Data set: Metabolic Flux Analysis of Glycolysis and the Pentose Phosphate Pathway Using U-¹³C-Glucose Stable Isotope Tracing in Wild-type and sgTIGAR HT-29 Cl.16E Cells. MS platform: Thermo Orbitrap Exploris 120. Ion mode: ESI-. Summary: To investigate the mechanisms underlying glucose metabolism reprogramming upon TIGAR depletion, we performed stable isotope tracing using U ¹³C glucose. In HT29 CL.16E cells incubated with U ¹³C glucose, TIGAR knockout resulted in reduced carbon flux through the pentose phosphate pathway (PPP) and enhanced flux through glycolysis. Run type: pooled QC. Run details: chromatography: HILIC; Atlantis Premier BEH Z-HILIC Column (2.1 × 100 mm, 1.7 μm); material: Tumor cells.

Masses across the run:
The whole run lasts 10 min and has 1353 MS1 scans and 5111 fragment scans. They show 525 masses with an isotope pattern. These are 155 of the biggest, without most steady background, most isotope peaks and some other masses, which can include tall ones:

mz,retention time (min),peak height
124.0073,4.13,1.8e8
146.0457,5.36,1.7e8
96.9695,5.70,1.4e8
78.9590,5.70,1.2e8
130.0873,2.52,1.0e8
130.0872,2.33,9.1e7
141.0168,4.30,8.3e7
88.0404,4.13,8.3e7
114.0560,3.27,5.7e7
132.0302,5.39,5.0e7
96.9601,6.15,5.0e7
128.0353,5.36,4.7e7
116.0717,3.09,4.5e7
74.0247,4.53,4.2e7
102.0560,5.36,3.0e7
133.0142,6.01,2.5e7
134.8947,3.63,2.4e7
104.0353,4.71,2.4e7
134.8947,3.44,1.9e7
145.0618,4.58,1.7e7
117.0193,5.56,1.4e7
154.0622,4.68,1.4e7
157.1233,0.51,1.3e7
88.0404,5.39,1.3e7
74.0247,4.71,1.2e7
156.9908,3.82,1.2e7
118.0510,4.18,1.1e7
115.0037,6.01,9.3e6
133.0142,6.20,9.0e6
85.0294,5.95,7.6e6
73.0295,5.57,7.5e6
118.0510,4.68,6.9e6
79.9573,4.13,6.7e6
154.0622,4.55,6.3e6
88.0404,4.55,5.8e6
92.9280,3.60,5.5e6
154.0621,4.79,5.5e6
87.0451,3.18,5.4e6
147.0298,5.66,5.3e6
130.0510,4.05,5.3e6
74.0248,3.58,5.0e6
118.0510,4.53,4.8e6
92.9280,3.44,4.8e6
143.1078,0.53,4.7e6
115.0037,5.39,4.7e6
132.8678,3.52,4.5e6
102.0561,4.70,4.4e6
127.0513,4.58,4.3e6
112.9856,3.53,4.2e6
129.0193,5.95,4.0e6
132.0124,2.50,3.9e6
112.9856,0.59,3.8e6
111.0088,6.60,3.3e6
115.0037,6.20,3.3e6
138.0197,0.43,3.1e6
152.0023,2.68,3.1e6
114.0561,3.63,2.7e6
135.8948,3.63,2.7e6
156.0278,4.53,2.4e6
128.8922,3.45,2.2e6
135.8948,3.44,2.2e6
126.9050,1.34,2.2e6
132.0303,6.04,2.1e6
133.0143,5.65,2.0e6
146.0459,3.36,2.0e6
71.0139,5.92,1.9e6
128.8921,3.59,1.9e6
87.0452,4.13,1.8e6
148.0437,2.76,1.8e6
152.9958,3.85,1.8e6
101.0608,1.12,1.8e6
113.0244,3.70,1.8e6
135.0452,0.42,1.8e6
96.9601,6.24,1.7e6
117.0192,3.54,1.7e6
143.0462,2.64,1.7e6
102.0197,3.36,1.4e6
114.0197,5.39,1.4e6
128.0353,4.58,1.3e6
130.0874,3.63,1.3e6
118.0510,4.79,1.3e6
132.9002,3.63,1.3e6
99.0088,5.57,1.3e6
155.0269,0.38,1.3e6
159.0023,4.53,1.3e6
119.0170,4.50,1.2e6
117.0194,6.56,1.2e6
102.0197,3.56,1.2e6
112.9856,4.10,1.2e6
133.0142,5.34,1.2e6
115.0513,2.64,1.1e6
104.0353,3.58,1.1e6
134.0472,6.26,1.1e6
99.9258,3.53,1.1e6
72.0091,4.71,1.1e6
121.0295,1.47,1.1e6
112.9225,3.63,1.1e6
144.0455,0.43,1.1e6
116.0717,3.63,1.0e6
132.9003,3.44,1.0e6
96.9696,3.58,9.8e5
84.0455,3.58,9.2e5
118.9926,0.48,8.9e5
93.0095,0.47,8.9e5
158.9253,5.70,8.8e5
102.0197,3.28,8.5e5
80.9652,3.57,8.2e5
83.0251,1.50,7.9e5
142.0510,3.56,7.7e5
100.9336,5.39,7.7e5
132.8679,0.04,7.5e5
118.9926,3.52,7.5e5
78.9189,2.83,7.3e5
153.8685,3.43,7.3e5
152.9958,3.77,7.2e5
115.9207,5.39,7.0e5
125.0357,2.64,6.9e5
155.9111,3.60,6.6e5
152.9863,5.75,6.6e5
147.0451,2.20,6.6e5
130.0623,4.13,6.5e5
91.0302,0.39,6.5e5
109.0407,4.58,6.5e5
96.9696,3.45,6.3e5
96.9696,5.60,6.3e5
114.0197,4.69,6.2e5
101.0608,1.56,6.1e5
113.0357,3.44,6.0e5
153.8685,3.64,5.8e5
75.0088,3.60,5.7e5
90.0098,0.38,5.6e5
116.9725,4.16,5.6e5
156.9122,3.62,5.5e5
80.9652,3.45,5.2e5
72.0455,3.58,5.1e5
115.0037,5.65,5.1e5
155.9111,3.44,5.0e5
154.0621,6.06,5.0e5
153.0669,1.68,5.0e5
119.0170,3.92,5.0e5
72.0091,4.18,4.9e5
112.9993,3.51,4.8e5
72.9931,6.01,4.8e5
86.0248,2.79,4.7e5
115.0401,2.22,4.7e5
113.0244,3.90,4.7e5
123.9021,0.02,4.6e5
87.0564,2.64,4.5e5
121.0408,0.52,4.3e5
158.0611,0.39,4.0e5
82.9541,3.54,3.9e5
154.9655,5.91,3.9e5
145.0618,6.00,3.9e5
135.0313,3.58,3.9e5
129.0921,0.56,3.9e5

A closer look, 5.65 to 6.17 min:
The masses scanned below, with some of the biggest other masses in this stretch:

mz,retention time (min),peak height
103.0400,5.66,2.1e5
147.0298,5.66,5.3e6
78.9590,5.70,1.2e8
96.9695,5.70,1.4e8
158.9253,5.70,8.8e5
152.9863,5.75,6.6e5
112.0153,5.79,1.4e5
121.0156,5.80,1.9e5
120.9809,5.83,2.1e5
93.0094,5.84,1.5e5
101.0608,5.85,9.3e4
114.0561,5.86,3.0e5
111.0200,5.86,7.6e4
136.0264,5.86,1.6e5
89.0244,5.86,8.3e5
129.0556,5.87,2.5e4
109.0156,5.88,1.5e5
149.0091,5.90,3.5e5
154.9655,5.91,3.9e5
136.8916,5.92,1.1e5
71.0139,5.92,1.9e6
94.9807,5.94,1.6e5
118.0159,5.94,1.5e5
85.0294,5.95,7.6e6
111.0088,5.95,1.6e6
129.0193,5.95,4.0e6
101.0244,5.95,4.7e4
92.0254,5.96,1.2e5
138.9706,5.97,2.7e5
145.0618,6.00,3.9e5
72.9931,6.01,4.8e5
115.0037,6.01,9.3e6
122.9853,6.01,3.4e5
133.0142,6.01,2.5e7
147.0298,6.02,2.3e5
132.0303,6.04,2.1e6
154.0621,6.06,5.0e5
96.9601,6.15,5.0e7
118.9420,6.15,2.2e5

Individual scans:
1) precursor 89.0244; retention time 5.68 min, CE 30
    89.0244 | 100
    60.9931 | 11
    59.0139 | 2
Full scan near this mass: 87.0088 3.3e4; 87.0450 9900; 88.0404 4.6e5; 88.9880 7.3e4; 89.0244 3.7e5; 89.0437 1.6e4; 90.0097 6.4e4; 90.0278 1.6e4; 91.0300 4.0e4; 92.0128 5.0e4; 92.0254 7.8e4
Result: Tentatively Dihydroxyacetone, O=C(CO)CO (C3H6O3, [M-H]-).
Peaks:
89.0244 = C3H5O3- precursor
60.9931 = CHO3- (loss of C2H4)
59.0139 = C2H3O2- (loss of CH2O)
Chance of each structure for C3H6O3 [M-H]-:
Dihydroxyacetone, O=C(CO)CO 0.53
Lactic acid, CC(O)C(=O)O 0.15
3-hydroxypropionic acid, O=C(O)CCO 0.07
something else 0.25

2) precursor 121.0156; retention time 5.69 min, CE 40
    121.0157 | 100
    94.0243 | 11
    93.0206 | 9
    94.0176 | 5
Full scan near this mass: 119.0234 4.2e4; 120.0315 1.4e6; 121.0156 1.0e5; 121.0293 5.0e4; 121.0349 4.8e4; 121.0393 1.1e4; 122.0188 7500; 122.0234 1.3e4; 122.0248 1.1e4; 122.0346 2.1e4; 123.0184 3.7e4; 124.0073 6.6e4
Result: Tentative composition C4HN4O-. The spectrum may be mixed.

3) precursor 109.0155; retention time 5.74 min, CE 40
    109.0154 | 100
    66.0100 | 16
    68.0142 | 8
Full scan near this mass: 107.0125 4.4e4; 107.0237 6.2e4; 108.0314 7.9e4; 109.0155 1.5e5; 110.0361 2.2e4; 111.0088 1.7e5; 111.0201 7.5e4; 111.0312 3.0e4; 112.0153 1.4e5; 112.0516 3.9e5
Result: C3HN4O-; most likely C3H2N4O as [M-H]-. No structure assigned. A better scan would help confirm this.

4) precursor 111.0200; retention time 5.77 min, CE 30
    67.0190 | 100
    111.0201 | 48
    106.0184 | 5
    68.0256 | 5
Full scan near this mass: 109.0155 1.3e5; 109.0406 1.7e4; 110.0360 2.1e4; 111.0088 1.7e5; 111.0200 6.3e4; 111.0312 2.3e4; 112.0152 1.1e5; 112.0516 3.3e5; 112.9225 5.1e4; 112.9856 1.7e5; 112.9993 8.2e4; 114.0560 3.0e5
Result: C4H3N2O2-; most likely C4H4N2O2 as [M-H]-. No structure assigned. The spectrum may be mixed.

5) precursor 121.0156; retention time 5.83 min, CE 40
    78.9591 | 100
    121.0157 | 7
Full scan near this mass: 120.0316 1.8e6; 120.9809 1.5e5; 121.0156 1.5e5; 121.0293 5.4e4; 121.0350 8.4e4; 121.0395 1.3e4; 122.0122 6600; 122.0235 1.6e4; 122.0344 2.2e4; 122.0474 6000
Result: Tentative composition C4HN4O-. A better scan would help confirm this. Much of the strong signal is not assigned to this ion. The spectrum may be mixed.

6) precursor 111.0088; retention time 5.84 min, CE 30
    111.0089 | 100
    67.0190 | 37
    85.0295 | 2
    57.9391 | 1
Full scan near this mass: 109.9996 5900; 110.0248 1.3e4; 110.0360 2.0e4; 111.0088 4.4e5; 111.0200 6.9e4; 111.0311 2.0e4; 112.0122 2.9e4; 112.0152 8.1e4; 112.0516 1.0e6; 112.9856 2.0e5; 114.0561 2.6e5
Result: C5H3O3-; most likely C5H4O3 as [M-H]-. No structure assigned.
Peaks:
111.0089 = C5H3O3- precursor
67.0190 = C4H3O- (loss of CO2)
Chance of each structure for C5H4O3 [M-H]-:
3-Furoic acid, O=C(O)c1ccoc1 0.37
5-oxo-2H-furan-3-carbaldehyde, O=CC1=CC(=O)OC1 0.08
2-Furoic acid, O=C(O)c1ccco1 0.05
something else 0.50

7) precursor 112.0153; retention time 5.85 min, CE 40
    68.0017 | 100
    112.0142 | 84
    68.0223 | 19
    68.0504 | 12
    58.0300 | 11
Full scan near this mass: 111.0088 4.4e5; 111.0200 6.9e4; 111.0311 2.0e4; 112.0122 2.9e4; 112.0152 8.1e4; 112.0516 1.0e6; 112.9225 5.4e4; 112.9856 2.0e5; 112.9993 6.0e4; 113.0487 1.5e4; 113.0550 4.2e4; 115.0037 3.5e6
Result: C3H2N3O2-; most likely C3H3N3O2 as [M-H]-. No structure assigned. A better scan would help confirm this. The spectrum may be mixed.
Peaks:
112.0142 = C3H2N3O2- precursor
68.0017 = C2N2O-•
Chance of each structure for C3H3N3O2 [M-H]-:
Nitroimidazole, O=[N+]([O-])c1ncc[nH]1 0.31
3-amino-2-nitroprop-2-enenitrile, N#CC(=CN)[N+](=O)[O-] 0.03
something else 0.66

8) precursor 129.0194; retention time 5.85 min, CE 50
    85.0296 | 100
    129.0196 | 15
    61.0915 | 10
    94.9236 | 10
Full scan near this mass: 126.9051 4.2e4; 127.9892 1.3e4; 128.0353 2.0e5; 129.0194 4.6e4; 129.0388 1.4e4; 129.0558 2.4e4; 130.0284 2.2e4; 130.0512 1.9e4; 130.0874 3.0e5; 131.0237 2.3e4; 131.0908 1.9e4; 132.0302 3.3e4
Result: The ion is C5H5O4-.
Peaks:
129.0196 = C5H5O4- precursor
85.0296 = C4H5O2- (loss of CO2)

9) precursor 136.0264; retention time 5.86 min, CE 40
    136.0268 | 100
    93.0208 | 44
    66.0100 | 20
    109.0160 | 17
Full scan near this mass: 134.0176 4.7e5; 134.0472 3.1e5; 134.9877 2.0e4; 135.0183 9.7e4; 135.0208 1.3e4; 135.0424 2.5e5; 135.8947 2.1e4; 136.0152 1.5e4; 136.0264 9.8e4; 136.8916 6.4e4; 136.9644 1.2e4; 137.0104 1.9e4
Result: C4H2N5O-; most likely C4H3N5O as [M-H]-. No structure assigned.

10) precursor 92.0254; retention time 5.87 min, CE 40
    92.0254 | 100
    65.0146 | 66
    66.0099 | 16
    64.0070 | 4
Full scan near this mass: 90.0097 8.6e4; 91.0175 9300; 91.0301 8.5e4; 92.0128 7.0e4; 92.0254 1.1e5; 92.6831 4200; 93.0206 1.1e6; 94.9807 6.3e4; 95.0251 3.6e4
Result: C4H2N3-; most likely C4H3N3 as [M-H]-. No structure assigned.
Peaks:
92.0254 = C4H2N3- precursor
65.0146 = C3HN2- (loss of HCN)

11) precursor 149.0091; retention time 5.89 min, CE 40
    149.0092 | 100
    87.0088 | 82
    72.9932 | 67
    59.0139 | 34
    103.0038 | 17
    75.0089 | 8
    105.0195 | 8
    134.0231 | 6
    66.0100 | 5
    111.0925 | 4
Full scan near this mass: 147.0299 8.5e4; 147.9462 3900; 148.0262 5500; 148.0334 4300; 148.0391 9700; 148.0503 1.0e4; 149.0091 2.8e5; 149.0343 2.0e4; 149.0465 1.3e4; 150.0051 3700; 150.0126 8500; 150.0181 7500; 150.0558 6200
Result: Putatively Tartaric acid (C4H6O6, [M-H]-): O=C(O)C(O)C(O)C(=O)O.
Peaks:
149.0092 = C4H5O6- precursor
105.0195 = C3H5O4- (loss of CO2)
103.0038 = C3H3O4- (loss of CH2O2)
87.0088 = C3H3O3- (loss of CH2O3)
75.0089 = C2H3O3- (loss of C2H2O3)
72.9932 = C2HO3- (loss of C2H4O3)
59.0139 = C2H3O2- acetate or sugar cross-ring ion

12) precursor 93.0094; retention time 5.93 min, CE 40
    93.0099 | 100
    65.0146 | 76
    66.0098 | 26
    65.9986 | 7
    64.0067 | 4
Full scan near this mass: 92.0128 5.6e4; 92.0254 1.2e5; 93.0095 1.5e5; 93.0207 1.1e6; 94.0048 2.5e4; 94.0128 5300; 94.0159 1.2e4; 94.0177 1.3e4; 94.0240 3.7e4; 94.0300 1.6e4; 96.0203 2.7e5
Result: C4HN2O-; most likely C4H2N2O as [M-H]-. No structure assigned.
Peaks:
93.0099 = C4HN2O- precursor
65.9986 = C3NO- (loss of HCN)
65.0146 = C3HN2- (loss of CO)
Chance of each structure for C4H2N2O [M-H]-:
2-(hydroxymethylidene)propanedinitrile, N#CC(C#N)=CO 0.29
something else 0.71

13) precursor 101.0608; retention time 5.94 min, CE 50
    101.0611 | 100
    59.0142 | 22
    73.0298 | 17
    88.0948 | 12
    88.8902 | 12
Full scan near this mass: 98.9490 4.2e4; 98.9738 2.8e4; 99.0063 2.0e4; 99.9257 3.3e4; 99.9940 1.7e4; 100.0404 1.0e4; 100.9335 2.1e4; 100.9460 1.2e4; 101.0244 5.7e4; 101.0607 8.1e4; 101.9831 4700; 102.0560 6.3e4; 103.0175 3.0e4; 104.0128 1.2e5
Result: C5H9O2-; most likely C5H10O2 as [M-H]-. No structure assigned. The spectrum may be mixed.
Peaks:
101.0611 = C5H9O2- precursor
73.0298 = C3H5O2- (loss of C2H4)
59.0142 = C2H3O2- (loss of C3H6)
Chance of each structure for C5H10O2 [M-H]-:
2-methylcyclobutane-1,1-diol, CC1CCC1(O)O 0.19
Ethyl propionate, CCOC(=O)CC 0.03
something else 0.78

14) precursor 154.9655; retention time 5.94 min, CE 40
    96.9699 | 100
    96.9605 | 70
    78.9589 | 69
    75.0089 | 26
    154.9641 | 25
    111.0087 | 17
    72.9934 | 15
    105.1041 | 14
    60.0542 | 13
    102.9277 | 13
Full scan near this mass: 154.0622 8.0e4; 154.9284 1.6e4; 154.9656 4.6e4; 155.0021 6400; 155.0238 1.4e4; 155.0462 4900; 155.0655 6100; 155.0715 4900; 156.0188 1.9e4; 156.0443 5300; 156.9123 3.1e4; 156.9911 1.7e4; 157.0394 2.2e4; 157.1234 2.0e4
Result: C2H3O6S-; most likely C2H4O6S as [M-H]-. No structure assigned. The spectrum may be mixed.

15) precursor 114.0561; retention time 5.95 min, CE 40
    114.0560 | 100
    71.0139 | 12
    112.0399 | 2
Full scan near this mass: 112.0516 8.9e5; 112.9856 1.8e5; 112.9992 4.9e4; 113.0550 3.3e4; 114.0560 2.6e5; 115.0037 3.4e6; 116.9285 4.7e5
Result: The ion is C5H8NO2-. A better scan would help confirm this.
Peaks:
114.0560 = C5H8NO2- precursor
71.0139 = C3H3O2- (loss of C2H5N)

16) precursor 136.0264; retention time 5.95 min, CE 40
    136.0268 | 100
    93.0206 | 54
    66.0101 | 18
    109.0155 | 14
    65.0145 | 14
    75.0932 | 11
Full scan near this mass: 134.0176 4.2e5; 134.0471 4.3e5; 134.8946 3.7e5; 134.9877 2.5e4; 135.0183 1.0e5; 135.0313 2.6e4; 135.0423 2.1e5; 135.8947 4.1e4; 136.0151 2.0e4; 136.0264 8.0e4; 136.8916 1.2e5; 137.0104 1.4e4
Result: C4H2N5O-; most likely C4H3N5O as [M-H]-. No structure assigned.
Peaks:
136.0268 = C4H2N5O- precursor
65.0145 = C3HN2- (loss of CHN3O)

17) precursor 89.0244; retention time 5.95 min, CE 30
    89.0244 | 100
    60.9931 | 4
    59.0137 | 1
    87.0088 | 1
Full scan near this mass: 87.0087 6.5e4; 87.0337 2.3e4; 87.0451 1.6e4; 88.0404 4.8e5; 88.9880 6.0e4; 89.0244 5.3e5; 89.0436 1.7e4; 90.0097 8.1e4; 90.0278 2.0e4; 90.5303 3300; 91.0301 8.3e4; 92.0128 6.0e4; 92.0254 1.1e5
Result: Tentatively Dihydroxyacetone, O=C(CO)CO (C3H6O3, [M-H]-).
Peaks:
89.0244 = C3H5O3- precursor
60.9931 = CHO3- (loss of C2H4)
59.0137 = C2H3O2- (loss of CH2O)
Chance of each structure for C3H6O3 [M-H]-:
Dihydroxyacetone, O=C(CO)CO 0.52
Lactic acid, CC(O)C(=O)O 0.15
3-hydroxypropionic acid, O=C(O)CCO 0.07
something else 0.26

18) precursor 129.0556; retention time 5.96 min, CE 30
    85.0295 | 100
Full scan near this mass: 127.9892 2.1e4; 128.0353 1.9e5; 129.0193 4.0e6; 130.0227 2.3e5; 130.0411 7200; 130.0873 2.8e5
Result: The ion is C6H9O3-. A better scan would help confirm this. The spectrum may be mixed.
Peaks:
85.0295 = C4H5O2- (loss of C2H4O)

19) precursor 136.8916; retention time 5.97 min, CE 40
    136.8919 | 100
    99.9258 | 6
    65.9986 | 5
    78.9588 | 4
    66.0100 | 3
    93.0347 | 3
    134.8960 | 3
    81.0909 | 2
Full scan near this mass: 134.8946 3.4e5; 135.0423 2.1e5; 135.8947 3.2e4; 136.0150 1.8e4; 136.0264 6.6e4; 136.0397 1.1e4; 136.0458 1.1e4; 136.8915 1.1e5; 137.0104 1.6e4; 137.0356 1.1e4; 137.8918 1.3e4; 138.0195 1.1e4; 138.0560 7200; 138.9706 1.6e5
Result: Likely inorganic or metal-containing ion. A better scan would help confirm this.

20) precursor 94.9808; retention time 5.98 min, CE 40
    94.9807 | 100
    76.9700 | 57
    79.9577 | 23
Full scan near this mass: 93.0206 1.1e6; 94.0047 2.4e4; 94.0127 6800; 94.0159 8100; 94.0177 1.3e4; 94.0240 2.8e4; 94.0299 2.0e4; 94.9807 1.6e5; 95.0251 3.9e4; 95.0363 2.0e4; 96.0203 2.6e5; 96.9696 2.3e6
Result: CH3O3S-; most likely CH4O3S as [M-H]-. No structure assigned.
Peaks:
94.9807 = CH3O3S- precursor
76.9700 = CHO2S- (loss of H2O)
Chance of each structure for CH4O3S [M-H]-:
Methanesulfonic acid, CS(=O)(=O)O 0.45
O=[SH](O)=CO 0.03
something else 0.52

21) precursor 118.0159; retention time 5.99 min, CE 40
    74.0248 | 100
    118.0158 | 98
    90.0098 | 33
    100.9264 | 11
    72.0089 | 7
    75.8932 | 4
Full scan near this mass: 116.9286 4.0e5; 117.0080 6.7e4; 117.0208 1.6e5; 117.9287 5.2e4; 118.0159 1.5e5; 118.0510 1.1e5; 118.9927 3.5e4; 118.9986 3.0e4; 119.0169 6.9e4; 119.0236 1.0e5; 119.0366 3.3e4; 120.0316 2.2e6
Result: By mass alone: 74.0248 C2H4NO2-, 72.0089 C2H2NO2-. Commonly read as 74.0248 (glycinate), though other structures fit. The spectrum may be mixed.

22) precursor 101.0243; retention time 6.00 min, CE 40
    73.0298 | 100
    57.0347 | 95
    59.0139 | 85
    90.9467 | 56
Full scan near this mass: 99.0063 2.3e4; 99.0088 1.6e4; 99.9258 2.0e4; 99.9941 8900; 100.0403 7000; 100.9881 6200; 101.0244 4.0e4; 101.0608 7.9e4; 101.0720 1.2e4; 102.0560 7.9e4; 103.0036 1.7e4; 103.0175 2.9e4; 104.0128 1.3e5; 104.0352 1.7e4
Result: The ion is C4H5O3-.
Peaks:
73.0298 = C3H5O2- (loss of CO)
59.0139 = C2H3O2- (loss of C2H2O)
57.0347 = C3H5O- (loss of CO2)

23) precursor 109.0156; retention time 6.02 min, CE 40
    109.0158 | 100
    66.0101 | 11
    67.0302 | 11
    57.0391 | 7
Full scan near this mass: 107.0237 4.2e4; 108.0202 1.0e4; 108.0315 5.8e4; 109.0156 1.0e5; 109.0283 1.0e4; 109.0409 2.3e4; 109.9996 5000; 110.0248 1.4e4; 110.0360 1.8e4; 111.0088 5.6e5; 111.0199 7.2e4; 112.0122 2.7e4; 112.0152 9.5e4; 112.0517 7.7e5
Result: C3HN4O-; most likely C3H2N4O as [M-H]-. No structure assigned.

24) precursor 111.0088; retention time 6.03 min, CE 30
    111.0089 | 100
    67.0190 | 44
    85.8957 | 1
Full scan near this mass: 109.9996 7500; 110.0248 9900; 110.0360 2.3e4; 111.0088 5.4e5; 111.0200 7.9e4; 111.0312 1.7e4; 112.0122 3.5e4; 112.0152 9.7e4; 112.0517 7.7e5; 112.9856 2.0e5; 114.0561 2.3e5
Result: C5H3O3-; most likely C5H4O3 as [M-H]-. No structure assigned.
Peaks:
111.0089 = C5H3O3- precursor
67.0190 = C4H3O- (loss of CO2)

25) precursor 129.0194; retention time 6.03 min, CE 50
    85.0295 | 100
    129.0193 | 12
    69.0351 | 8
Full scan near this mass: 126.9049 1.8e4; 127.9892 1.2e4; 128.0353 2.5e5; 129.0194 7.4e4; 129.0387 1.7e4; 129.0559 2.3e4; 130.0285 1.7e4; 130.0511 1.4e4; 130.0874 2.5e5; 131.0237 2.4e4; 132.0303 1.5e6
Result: The ion is C5H5O4-. This ion alone may not settle the call.
Peaks:
129.0193 = C5H5O4- precursor
85.0295 = C4H5O2- (loss of CO2)

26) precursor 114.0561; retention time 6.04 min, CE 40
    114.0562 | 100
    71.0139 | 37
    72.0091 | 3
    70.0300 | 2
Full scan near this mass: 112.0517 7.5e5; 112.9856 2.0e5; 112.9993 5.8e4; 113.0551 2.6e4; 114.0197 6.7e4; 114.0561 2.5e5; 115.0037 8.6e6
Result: The ion is C5H8NO2-.
Peaks:
114.0562 = C5H8NO2- precursor
72.0091 = C2H2NO2- (loss of C3H6)
71.0139 = C3H3O2- (loss of C2H5N)
70.0300 = C3H4NO- (loss of C2H4O)

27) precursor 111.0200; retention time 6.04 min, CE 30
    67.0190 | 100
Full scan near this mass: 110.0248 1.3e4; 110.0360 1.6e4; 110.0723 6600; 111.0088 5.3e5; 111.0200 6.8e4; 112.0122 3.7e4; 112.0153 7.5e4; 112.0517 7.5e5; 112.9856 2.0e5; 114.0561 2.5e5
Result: The ion is C4H3N2O2-. A better scan would help confirm this. The spectrum may be mixed.

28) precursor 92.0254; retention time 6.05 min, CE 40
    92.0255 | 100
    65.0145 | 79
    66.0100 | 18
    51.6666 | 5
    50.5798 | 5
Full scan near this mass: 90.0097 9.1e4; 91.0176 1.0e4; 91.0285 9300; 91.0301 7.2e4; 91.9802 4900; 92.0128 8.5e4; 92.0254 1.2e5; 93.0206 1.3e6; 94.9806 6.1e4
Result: C4H2N3-; most likely C4H3N3 as [M-H]-. No structure assigned.
Peaks:
92.0255 = C4H2N3- precursor
65.0145 = C3HN2- (loss of HCN)

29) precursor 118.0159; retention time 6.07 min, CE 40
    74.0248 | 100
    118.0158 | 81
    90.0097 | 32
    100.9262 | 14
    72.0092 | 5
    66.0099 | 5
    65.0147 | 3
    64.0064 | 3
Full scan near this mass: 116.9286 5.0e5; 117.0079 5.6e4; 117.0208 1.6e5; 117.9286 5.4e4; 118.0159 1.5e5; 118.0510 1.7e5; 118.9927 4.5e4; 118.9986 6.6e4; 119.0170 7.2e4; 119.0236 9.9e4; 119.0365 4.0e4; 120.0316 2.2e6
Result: By mass alone: 74.0248 C2H4NO2-, 72.0092 C2H2NO2-. Commonly read as 74.0248 (glycinate), though other structures fit. The spectrum may be mixed.

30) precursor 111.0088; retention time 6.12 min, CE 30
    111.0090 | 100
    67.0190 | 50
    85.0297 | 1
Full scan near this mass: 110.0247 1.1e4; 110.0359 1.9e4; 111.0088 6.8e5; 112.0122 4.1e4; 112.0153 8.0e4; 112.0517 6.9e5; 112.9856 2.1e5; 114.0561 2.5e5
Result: C5H3O3-; most likely C5H4O3 as [M-H]-. No structure assigned.
Peaks:
111.0090 = C5H3O3- precursor
67.0190 = C4H3O- (loss of CO2)

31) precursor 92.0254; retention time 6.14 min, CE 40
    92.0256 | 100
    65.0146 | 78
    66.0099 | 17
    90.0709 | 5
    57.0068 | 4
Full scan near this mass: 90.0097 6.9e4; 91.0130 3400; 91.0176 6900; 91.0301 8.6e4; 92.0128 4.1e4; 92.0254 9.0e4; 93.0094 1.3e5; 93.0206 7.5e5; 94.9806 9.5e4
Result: C4H2N3-; most likely C4H3N3 as [M-H]-. No structure assigned.
Peaks:
92.0256 = C4H2N3- precursor
65.0146 = C3HN2- (loss of HCN)

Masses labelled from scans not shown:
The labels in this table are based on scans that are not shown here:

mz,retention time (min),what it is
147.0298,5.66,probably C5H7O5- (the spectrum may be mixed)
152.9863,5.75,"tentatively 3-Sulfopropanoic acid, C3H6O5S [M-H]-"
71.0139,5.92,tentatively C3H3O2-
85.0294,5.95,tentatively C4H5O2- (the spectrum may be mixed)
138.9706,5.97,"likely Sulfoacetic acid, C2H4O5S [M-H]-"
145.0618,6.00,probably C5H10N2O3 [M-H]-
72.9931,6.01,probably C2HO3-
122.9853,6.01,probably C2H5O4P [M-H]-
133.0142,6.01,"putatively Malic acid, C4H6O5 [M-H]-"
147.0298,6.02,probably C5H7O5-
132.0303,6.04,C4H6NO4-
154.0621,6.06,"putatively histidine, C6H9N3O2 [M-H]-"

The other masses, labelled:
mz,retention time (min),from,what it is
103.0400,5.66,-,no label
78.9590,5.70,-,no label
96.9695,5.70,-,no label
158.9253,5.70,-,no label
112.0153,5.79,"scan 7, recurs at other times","probably C3H3N3O2 [M-H]- (the spectrum may be mixed) (perhaps background, or a peak's tail)"
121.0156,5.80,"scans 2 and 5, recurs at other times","tentatively C4HN4O- (the spectrum may be mixed) (perhaps background, or a peak's tail)"
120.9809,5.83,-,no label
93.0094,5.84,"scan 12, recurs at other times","probably C4H2N2O [M-H]- (perhaps background, or a peak's tail)"
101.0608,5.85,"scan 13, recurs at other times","probably C5H10O2 [M-H]- (the spectrum may be mixed) (perhaps background, or a peak's tail)"
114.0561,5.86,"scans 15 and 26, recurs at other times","probably C5H8NO2- (perhaps background, or a peak's tail)"
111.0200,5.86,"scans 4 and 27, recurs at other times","probably C4H4N2O2 [M-H]- (the spectrum may be mixed) (perhaps background, or a peak's tail)"
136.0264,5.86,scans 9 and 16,probably C4H3N5O [M-H]-
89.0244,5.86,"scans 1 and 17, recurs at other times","tentatively Dihydroxyacetone, C3H6O3 [M-H]- (perhaps background, or a peak's tail)"
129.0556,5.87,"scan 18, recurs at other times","probably C6H9O3- (the spectrum may be mixed) (perhaps background, or a peak's tail)"
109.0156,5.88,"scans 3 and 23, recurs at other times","probably C3H2N4O [M-H]- (perhaps background, or a peak's tail)"
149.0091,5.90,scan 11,"putatively Tartaric acid, C4H6O6 [M-H]-"
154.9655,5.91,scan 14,probably C2H4O6S [M-H]- (the spectrum may be mixed)
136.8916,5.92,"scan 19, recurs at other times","probably an inorganic or metal-containing ion (perhaps background, or a peak's tail)"
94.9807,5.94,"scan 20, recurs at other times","probably CH4O3S [M-H]- (perhaps background, or a peak's tail)"
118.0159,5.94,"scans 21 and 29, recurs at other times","no label (perhaps background, or a peak's tail)"
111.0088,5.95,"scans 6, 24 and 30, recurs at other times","probably C5H4O3 [M-H]- (perhaps background, or a peak's tail)"
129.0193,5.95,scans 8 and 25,C5H5O4-
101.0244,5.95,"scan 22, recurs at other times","C4H5O3- (perhaps background, or a peak's tail)"
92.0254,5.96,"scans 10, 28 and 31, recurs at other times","probably C4H3N3 [M-H]- (perhaps background, or a peak's tail)"
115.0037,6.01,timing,probably [M-H-H2O]- of the molecule that gives 133.0142 (putatively Malic acid)
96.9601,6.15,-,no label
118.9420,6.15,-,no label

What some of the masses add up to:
- At 6.01 min, 2 masses probably come from one molecule, putatively Malic acid (C4H6O5): 133.0142 [M-H]- and 115.0037 [M-H-H2O]-.